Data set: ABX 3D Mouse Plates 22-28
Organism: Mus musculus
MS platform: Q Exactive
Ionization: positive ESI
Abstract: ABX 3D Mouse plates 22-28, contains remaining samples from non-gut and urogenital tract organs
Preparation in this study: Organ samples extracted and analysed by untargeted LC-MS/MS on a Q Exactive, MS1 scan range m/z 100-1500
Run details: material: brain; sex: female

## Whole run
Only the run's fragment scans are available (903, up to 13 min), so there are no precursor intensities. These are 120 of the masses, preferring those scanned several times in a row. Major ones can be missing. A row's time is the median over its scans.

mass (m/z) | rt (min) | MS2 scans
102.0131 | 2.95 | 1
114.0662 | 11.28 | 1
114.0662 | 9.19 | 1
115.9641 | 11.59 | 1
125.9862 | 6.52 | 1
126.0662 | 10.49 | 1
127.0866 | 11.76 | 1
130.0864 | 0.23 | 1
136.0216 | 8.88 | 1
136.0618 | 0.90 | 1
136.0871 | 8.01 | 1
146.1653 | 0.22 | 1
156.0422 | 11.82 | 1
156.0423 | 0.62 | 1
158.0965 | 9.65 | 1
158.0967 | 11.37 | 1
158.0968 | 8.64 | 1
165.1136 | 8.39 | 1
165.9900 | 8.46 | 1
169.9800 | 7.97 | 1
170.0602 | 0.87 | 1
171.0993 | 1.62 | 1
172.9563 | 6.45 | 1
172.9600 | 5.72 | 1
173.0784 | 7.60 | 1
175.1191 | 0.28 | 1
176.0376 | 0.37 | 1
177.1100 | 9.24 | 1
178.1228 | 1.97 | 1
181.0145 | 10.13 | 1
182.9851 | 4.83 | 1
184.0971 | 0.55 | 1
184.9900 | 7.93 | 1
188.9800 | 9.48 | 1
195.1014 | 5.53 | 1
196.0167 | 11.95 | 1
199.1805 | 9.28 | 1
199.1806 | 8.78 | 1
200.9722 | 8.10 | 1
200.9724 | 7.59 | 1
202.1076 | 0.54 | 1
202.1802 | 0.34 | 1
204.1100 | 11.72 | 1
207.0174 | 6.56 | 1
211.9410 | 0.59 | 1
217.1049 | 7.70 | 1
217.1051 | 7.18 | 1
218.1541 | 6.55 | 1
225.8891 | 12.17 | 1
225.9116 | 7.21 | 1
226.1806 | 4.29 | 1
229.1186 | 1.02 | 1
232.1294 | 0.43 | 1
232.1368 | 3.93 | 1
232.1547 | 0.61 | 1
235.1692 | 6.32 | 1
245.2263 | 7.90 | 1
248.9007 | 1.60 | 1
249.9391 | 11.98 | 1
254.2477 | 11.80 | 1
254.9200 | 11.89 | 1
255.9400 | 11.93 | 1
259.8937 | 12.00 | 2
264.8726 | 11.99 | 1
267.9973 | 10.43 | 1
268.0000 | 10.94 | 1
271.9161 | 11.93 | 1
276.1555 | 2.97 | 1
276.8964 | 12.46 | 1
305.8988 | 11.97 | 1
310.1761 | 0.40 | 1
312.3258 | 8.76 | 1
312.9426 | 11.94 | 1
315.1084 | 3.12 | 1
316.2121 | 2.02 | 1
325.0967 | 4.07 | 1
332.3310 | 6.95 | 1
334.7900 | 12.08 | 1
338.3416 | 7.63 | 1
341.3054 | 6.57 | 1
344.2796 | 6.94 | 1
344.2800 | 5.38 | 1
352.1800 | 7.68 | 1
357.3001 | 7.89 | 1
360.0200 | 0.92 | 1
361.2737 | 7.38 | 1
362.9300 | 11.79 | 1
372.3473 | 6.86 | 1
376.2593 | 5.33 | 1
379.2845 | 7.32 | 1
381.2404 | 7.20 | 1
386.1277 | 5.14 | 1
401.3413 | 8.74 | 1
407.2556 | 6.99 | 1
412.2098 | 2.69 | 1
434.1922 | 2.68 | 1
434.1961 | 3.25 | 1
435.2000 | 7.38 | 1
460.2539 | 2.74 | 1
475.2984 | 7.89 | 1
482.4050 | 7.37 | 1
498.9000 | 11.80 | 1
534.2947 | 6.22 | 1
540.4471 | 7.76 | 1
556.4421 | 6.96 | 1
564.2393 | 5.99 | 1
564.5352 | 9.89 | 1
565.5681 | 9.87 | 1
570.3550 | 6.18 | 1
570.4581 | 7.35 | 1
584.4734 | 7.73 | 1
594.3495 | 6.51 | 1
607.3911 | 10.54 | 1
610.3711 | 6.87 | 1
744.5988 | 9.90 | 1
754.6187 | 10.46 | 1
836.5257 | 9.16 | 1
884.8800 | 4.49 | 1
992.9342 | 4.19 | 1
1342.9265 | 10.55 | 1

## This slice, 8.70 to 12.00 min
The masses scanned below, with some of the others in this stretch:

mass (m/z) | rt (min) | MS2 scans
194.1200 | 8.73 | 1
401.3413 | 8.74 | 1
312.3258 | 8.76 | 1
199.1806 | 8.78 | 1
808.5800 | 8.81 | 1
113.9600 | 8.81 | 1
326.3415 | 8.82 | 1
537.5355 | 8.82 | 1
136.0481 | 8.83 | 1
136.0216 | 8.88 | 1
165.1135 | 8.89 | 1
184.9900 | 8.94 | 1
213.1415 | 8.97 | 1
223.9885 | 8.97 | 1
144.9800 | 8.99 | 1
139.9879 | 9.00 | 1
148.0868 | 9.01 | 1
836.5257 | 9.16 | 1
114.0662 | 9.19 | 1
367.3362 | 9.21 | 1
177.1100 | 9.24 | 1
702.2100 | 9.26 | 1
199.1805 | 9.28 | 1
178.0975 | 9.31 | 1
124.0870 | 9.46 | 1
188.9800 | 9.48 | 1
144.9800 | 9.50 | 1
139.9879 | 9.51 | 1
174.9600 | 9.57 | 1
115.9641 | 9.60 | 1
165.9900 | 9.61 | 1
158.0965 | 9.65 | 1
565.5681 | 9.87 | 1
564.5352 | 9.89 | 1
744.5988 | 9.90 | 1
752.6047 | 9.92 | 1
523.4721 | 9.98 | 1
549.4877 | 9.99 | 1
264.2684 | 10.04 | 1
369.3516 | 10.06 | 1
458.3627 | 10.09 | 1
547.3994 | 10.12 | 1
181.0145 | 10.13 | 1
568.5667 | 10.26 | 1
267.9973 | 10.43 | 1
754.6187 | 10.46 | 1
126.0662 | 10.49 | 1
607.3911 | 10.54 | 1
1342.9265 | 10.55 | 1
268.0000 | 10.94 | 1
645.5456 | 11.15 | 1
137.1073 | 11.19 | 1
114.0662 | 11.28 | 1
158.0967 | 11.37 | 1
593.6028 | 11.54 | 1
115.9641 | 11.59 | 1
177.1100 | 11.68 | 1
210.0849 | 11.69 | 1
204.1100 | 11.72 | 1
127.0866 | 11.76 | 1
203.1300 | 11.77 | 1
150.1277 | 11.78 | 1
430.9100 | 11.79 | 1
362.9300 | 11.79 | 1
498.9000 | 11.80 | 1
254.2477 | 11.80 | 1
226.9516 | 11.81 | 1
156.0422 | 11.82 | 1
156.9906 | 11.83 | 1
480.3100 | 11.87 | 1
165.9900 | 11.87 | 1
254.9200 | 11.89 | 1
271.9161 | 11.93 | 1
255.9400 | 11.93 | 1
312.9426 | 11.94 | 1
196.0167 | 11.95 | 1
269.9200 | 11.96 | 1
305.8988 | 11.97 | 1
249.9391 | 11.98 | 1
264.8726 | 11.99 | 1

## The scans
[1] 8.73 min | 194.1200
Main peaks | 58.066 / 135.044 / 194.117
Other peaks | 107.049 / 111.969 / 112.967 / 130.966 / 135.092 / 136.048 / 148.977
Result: C11H16NO2+; most likely C11H15NO2 as [M+H]+. No structure assigned. Estimated probability 0.87.
Chance of each structure for C11H15NO2 [M+H]+:
- Butyl 4-aminobenzoate, CCCCOC(=O)c1ccc(N)cc1: 36%
- pentyl pyridine-4-carboxylate, CCCCCOC(=O)c1ccncc1: 4%
- none of these: 60%
Fragment ions:
- 194.117 = C11H16NO2+ (precursor)
- 135.044 = C8H7O2+ (C3H9N lost)
- 107.049 = C7H7O+ (C4H9NO lost)
- 58.066 = C3H8N+ (C8H8O2 lost)

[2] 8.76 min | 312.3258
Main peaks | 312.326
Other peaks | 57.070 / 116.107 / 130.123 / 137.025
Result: [M+H]+ of C20H41NO; a weak lead is 2,6-dimethyl-4-tetradecylmorpholine, CCCCCCCCCCCCCCN1CC(C)OC(C)C1 or something close to it. Estimated probability 0.66.
Fragment ions:
- 312.326 = C20H42NO+ (precursor)
- 130.123 = C7H16NO+ (C13H26 lost)
- 116.107 = C6H14NO+ (C14H28 lost)
- 57.070 = C4H9+

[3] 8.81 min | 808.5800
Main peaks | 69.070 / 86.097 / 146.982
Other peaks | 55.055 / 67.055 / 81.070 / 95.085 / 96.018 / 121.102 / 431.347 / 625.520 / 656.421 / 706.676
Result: C44H84NNaO8P+; most likely C44H84NO8P as [M+Na]+. No structure assigned. Estimated probability 0.82.
Fragment ions:
- 146.982 = C2H5NaO4P+
- 121.102 = C9H13+
- 95.085 = C7H11+
- 86.097 = C5H12N+
- 81.070 = C6H9+
- 69.070 = C5H9+
- 67.055 = C5H7+
- 55.055 = C4H7+

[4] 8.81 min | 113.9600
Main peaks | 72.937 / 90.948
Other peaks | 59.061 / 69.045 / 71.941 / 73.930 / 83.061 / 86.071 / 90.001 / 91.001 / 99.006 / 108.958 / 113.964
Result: Likely inorganic or metal-containing ion. A better scan would help confirm this. Estimated probability 0.78.

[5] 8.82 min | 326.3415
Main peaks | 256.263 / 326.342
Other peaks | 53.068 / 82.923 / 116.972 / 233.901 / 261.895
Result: [M+H]+ of C21H43NO; a weak lead is N-hexylpentadecanamide, CCCCCCCCCCCCCCC(=O)NCCCCCC or something close to it.

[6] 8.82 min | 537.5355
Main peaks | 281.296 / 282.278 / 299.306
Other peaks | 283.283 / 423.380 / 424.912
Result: [M+H]+ of C34H68N2O2; a weak lead is N-[2-(hexadecanoylamino)ethyl]hexadecanamide, CCCCCCCCCCCCCCCC(=O)NCCNC(=O)CCCCCCCCCCCCCCC or something close to it. Estimated probability 0.68. Likely class: Fatty Acyls.
Fragment ions:
- 299.306 = C18H39N2O+
- 282.278 = C18H36NO+
- 281.296 = C18H37N2+

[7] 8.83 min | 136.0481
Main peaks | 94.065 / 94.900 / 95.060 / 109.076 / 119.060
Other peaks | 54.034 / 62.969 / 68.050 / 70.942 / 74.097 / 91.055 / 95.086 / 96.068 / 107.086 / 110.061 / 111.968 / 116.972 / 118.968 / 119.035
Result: Best ion formula, uncertain: C4H7N3NaO+. Another ion of the same compound would help confirm this.

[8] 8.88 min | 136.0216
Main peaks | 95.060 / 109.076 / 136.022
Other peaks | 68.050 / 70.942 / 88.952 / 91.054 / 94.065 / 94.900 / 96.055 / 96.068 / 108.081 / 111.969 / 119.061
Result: Best ion formula, uncertain: C7H6NS+. This spectrum alone may not be enough to confirm it.

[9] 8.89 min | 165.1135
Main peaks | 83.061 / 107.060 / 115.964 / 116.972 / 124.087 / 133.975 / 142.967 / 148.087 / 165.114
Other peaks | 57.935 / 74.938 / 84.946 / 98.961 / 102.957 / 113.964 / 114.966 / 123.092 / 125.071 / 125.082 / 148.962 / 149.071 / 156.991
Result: Best ion formula, uncertain: C8H13N4+. Much of the strong signal is not assigned to this ion.

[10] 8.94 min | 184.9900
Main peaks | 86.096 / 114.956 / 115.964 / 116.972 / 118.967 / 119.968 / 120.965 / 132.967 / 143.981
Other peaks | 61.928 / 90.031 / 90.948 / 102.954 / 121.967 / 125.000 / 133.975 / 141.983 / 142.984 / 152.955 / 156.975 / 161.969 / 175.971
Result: Likely inorganic or metal-containing ion. Estimated probability 0.80.

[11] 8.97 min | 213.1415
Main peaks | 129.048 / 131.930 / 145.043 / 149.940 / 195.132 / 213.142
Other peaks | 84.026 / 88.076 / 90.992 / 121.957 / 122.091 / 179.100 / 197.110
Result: Precursor loses H2O to 195.132.

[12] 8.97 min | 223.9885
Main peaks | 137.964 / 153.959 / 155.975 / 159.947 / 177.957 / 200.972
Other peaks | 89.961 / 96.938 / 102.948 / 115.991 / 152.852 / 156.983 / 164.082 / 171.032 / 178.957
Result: Likely inorganic or metal-containing ion. Estimated probability 0.80.

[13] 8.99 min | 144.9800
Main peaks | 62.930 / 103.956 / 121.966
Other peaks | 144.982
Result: Likely inorganic or metal-containing ion. A better scan would help confirm this. Estimated probability 0.78.

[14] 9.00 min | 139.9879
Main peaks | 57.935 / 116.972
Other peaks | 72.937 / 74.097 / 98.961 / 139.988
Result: Likely nickel adduct ion: NiC4H6N2+. Estimated probability 0.60.

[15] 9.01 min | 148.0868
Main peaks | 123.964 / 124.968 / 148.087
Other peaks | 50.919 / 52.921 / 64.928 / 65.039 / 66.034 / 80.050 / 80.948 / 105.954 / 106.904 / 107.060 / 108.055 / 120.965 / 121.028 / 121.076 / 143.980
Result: Best ion formula, uncertain: C8H10N3+.

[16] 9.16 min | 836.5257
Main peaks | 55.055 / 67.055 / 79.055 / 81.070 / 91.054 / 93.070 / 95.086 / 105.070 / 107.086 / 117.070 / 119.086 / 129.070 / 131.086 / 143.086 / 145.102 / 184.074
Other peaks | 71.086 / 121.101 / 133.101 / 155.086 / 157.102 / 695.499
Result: Composition C49H75NO8P+; not identified further. Estimated probability 0.95. Likely class: Glycerophospholipids.
Fragment ions:
- 184.074 = C5H15NO4P+
- 157.102 = C12H13+
- 155.086 = C12H11+
- 145.102 = C11H13+
- 143.086 = C11H11+
- 133.101 = C10H13+
- 131.086 = C10H11+
- 129.070 = C10H9+
- 121.101 = C9H13+
- 119.086 = C9H11+
- 117.070 = C9H9+
- 107.086 = C8H11+
- 105.070 = C8H9+
- 95.086 = C7H11+
- 93.070 = C7H9+
- 91.054 = C7H7+
- 81.070 = C6H9+
- 79.055 = C6H7+
- 71.086 = C5H11+
- 67.055 = C5H7+
- 55.055 = C4H7+

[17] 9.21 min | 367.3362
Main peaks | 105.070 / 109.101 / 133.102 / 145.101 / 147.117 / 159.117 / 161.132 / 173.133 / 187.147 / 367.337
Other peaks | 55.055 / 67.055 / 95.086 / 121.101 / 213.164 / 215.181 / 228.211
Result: Composition C27H43+; not identified further. Estimated probability 1.00. Likely class: Steroids and steroid derivatives.
Fragment ions:
- 367.337 = C27H43+ (precursor)
- 215.181 = C16H23+ (C11H20 lost)
- 213.164 = C16H21+ (C11H22 lost)
- 187.147 = C14H19+ (C13H24 lost)
- 173.133 = C13H17+ (C14H26 lost)
- 161.132 = C12H17+
- 159.117 = C12H15+
- 147.117 = C11H15+
- 145.101 = C11H13+
- 133.102 = C10H13+
- 121.101 = C9H13+
- 109.101 = C8H13+
- 105.070 = C8H9+
- 95.086 = C7H11+
- 67.055 = C5H7+
- 55.055 = C4H7+

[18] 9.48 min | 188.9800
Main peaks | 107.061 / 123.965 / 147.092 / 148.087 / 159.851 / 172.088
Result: Likely inorganic or metal-containing ion. A better scan would help confirm this. Estimated probability 0.73.

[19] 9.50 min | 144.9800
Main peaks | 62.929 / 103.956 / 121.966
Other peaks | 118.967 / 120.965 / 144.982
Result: Likely inorganic or metal-containing ion. Estimated probability 0.80.

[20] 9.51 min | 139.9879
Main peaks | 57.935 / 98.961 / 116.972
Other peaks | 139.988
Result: Likely inorganic or metal-containing ion. Estimated probability 0.80.

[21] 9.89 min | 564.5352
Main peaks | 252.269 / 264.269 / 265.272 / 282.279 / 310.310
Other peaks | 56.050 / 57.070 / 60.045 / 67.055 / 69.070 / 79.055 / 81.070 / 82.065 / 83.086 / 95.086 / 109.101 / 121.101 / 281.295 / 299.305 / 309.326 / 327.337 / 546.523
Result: Cer 18:1;O2/18:1, C36H69NO3, [M+H]+; ceramide by its class-specific fragments.
Fragment ions:
- 310.310 = C20H40NO+
- 282.279 = C18H36NO+
- 264.269 = C18H34N+
- 252.269 = C17H34N+
- 95.086 = C7H11+
- 82.065 = C5H8N+
- 56.050 = C3H6N+

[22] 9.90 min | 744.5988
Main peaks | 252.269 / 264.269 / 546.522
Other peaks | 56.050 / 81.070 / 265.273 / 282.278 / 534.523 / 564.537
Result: C42H82NO9+; most likely C42H81NO9 as [M+H]+. No structure assigned. Estimated probability 0.97.
Fragment ions:
- 564.537 = C36H70NO3+ (C6H12O6 lost)
- 534.523 = C35H68NO2+
- 264.269 = C18H34N+
- 252.269 = C17H34N+

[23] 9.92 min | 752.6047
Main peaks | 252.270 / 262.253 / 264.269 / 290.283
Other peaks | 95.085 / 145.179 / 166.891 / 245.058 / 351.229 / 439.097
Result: HexCer 18:1;O2/20:2, C44H81NO8, [M+H]+; hexosylceramide by its class-specific fragments.
Fragment ions:
- 290.283 = C20H36N+
- 264.269 = C18H34N+
- 262.253 = C18H32N+
- 252.270 = C17H34N+
- 95.085 = C7H11+

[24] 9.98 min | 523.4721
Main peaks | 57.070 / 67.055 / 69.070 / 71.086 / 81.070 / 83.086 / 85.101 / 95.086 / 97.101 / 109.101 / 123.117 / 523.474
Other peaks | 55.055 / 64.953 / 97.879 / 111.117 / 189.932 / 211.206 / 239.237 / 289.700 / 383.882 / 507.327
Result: Composition C33H63O4+; not identified further. Estimated probability 1.00. Likely class: Glycerolipids.
Fragment ions:
- 523.474 = C33H63O4+ (precursor)
- 239.237 = C16H31O+
- 211.206 = C14H27O+
- 123.117 = C9H15+
- 111.117 = C8H15+
- 109.101 = C8H13+
- 97.101 = C7H13+
- 95.086 = C7H11+
- 85.101 = C6H13+
- 83.086 = C6H11+
- 81.070 = C6H9+
- 71.086 = C5H11+
- 69.070 = C5H9+
- 67.055 = C5H7+
- 57.070 = C4H9+
- 55.055 = C4H7+

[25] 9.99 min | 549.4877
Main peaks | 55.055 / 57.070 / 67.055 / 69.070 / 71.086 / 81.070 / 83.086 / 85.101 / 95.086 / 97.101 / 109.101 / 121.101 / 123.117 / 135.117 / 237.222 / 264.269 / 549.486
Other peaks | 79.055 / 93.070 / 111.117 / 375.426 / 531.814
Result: Composition C35H65O4+; not identified further. Estimated probability 1.00.
Fragment ions:
- 549.486 = C35H65O4+ (precursor)
- 237.222 = C16H29O+
- 135.117 = C10H15+
- 123.117 = C9H15+
- 121.101 = C9H13+
- 111.117 = C8H15+
- 109.101 = C8H13+
- 97.101 = C7H13+
- 95.086 = C7H11+
- 93.070 = C7H9+
- 85.101 = C6H13+
- 83.086 = C6H11+
- 81.070 = C6H9+
- 79.055 = C6H7+
- 71.086 = C5H11+
- 69.070 = C5H9+
- 67.055 = C5H7+
- 57.070 = C4H9+
- 55.055 = C4H7+

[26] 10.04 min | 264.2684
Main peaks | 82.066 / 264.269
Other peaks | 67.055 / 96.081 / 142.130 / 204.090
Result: Composition C18H34N+; not identified further. Estimated probability 0.99.
Fragment ions:
- 264.269 = C18H34N+ (precursor)
- 96.081 = C6H10N+ (C12H24 lost)
- 82.066 = C5H8N+ (C13H26 lost)
- 67.055 = C5H7+ (C13H27N lost)

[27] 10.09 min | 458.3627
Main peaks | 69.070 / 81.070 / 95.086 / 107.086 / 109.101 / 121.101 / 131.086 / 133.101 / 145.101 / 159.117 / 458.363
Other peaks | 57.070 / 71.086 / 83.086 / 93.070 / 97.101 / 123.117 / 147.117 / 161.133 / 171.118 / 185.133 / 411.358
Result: Composition C29H48NO3+; not identified further. Estimated probability 0.96.
Fragment ions:
- 458.363 = C29H48NO3+ (precursor)
- 185.133 = C14H17+
- 171.118 = C13H15+
- 161.133 = C12H17+
- 159.117 = C12H15+
- 147.117 = C11H15+
- 145.101 = C11H13+
- 133.101 = C10H13+
- 131.086 = C10H11+
- 123.117 = C9H15+
- 121.101 = C9H13+
- 109.101 = C8H13+
- 107.086 = C8H11+
- 97.101 = C7H13+
- 95.086 = C7H11+
- 93.070 = C7H9+
- 83.086 = C6H11+
- 81.070 = C6H9+
- 71.086 = C5H11+
- 69.070 = C5H9+
- 57.070 = C4H9+

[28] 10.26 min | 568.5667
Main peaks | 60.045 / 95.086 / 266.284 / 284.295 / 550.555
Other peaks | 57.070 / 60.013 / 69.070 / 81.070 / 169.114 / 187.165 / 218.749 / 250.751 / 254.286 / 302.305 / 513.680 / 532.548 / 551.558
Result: Tentative: Cer 36:0;O2 (C36H73NO3, [M+H]+). Only the total of carbons and double bonds is known.
Fragment ions:
- 550.555 = C36H72NO2+ (H2O lost)
- 532.548 = C36H70NO+ (2 H2O lost)
- 302.305 = C18H40NO2+
- 284.295 = C18H38NO+
- 266.284 = C18H36N+
- 95.086 = C7H11+

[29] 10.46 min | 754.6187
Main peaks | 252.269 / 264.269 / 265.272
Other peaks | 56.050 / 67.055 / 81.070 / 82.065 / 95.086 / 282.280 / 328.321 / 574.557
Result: [M+H]+ of HexCer 18:1;O2/20:1, C44H83NO8 (rule-based lipid annotation). Double-bond positions are not determined.
Fragment ions:
- 574.557 = C38H72NO2+ (C6H12O6 lost)
- 282.280 = C18H36NO+
- 264.269 = C18H34N+
- 252.269 = C17H34N+
- 95.086 = C7H11+

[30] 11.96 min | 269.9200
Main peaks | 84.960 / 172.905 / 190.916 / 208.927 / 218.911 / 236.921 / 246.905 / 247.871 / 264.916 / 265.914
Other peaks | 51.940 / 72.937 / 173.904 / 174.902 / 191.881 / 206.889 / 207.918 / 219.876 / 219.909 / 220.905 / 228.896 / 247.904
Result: Likely inorganic or metal-containing ion. Estimated probability 0.80.

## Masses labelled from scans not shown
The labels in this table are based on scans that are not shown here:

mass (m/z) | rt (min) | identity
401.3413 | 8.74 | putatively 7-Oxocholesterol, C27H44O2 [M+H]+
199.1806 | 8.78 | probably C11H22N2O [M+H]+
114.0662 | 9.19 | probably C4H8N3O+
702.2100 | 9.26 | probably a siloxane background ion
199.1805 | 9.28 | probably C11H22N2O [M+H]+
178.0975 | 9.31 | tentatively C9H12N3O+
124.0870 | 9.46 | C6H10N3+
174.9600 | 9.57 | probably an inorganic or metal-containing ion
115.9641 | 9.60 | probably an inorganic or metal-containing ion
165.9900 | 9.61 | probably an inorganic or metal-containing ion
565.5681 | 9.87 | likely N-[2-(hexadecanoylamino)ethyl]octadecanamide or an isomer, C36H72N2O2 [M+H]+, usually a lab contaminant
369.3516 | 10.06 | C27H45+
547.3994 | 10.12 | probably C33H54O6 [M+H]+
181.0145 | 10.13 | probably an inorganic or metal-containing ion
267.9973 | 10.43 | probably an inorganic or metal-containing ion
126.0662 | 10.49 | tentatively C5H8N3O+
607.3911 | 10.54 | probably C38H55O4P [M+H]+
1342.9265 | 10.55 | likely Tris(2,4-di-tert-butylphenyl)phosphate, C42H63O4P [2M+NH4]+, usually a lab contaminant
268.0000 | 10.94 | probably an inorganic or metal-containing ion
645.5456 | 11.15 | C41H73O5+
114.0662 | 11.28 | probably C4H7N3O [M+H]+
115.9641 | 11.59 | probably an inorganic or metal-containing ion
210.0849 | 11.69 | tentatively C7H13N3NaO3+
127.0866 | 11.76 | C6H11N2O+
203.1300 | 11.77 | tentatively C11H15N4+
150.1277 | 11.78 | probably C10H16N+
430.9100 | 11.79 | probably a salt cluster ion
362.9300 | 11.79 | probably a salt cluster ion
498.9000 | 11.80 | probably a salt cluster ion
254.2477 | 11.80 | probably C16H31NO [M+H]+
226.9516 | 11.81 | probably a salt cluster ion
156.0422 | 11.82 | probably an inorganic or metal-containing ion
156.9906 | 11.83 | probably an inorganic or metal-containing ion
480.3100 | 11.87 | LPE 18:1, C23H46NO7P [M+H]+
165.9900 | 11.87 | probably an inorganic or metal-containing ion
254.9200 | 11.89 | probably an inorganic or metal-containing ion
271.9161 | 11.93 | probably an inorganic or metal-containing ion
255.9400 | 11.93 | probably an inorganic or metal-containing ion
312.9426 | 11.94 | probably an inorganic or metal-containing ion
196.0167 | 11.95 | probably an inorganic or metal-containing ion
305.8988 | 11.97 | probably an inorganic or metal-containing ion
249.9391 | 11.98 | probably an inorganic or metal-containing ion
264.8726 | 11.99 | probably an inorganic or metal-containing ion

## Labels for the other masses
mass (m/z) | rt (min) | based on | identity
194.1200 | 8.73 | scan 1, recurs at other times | probably C11H15NO2 [M+H]+ (perhaps background, or a peak's tail)
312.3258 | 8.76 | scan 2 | tentatively 2,6-dimethyl-4-tetradecylmorpholine or an isomer, C20H41NO [M+H]+, usually a lab contaminant
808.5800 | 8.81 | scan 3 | probably C44H84NO8P [M+Na]+
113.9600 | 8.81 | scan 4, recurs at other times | probably an inorganic or metal-containing ion (perhaps background, or a peak's tail)
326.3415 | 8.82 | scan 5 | tentatively N-hexylpentadecanamide or an isomer, C21H43NO [M+H]+
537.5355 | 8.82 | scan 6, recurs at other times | tentatively N-[2-(hexadecanoylamino)ethyl]hexadecanamide or an isomer, C34H68N2O2 [M+H]+, usually a lab contaminant (perhaps background, or a peak's tail)
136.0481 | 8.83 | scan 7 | tentatively C4H7N3NaO+
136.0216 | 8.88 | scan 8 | tentatively C7H6NS+
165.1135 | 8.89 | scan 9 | tentatively C8H13N4+ (the spectrum may be mixed)
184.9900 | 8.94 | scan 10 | probably an inorganic or metal-containing ion
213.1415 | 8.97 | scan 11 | unlabelled
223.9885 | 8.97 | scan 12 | probably an inorganic or metal-containing ion
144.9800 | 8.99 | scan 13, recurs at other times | probably an inorganic or metal-containing ion (perhaps background, or a peak's tail)
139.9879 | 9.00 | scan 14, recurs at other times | probably a nickel adduct ion (perhaps background, or a peak's tail)
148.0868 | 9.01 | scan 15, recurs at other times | tentatively C8H10N3+ (perhaps background, or a peak's tail)
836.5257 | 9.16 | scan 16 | C49H75NO8P+
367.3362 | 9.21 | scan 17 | C27H43+
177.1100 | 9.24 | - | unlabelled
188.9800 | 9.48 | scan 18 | probably an inorganic or metal-containing ion
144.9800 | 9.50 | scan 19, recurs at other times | probably an inorganic or metal-containing ion (perhaps background, or a peak's tail)
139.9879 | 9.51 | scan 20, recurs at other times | probably an inorganic or metal-containing ion (perhaps background, or a peak's tail)
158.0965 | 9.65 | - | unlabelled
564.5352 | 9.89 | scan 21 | Cer 18:1;O2/18:1, C36H69NO3 [M+H]+
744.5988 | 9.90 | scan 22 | probably C42H81NO9 [M+H]+
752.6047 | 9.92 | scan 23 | HexCer 18:1;O2/20:2, C44H81NO8 [M+H]+
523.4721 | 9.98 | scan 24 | C33H63O4+
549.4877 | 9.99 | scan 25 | C35H65O4+
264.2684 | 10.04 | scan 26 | C18H34N+
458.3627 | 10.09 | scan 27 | C29H48NO3+
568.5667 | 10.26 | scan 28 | tentatively Cer 36:0;O2 or an isomer, C36H73NO3 [M+H]+
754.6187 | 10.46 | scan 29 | HexCer 18:1;O2/20:1, C44H83NO8 [M+H]+
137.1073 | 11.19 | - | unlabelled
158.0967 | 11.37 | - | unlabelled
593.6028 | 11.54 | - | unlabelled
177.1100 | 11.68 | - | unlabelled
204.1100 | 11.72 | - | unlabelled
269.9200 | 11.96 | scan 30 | probably an inorganic or metal-containing ion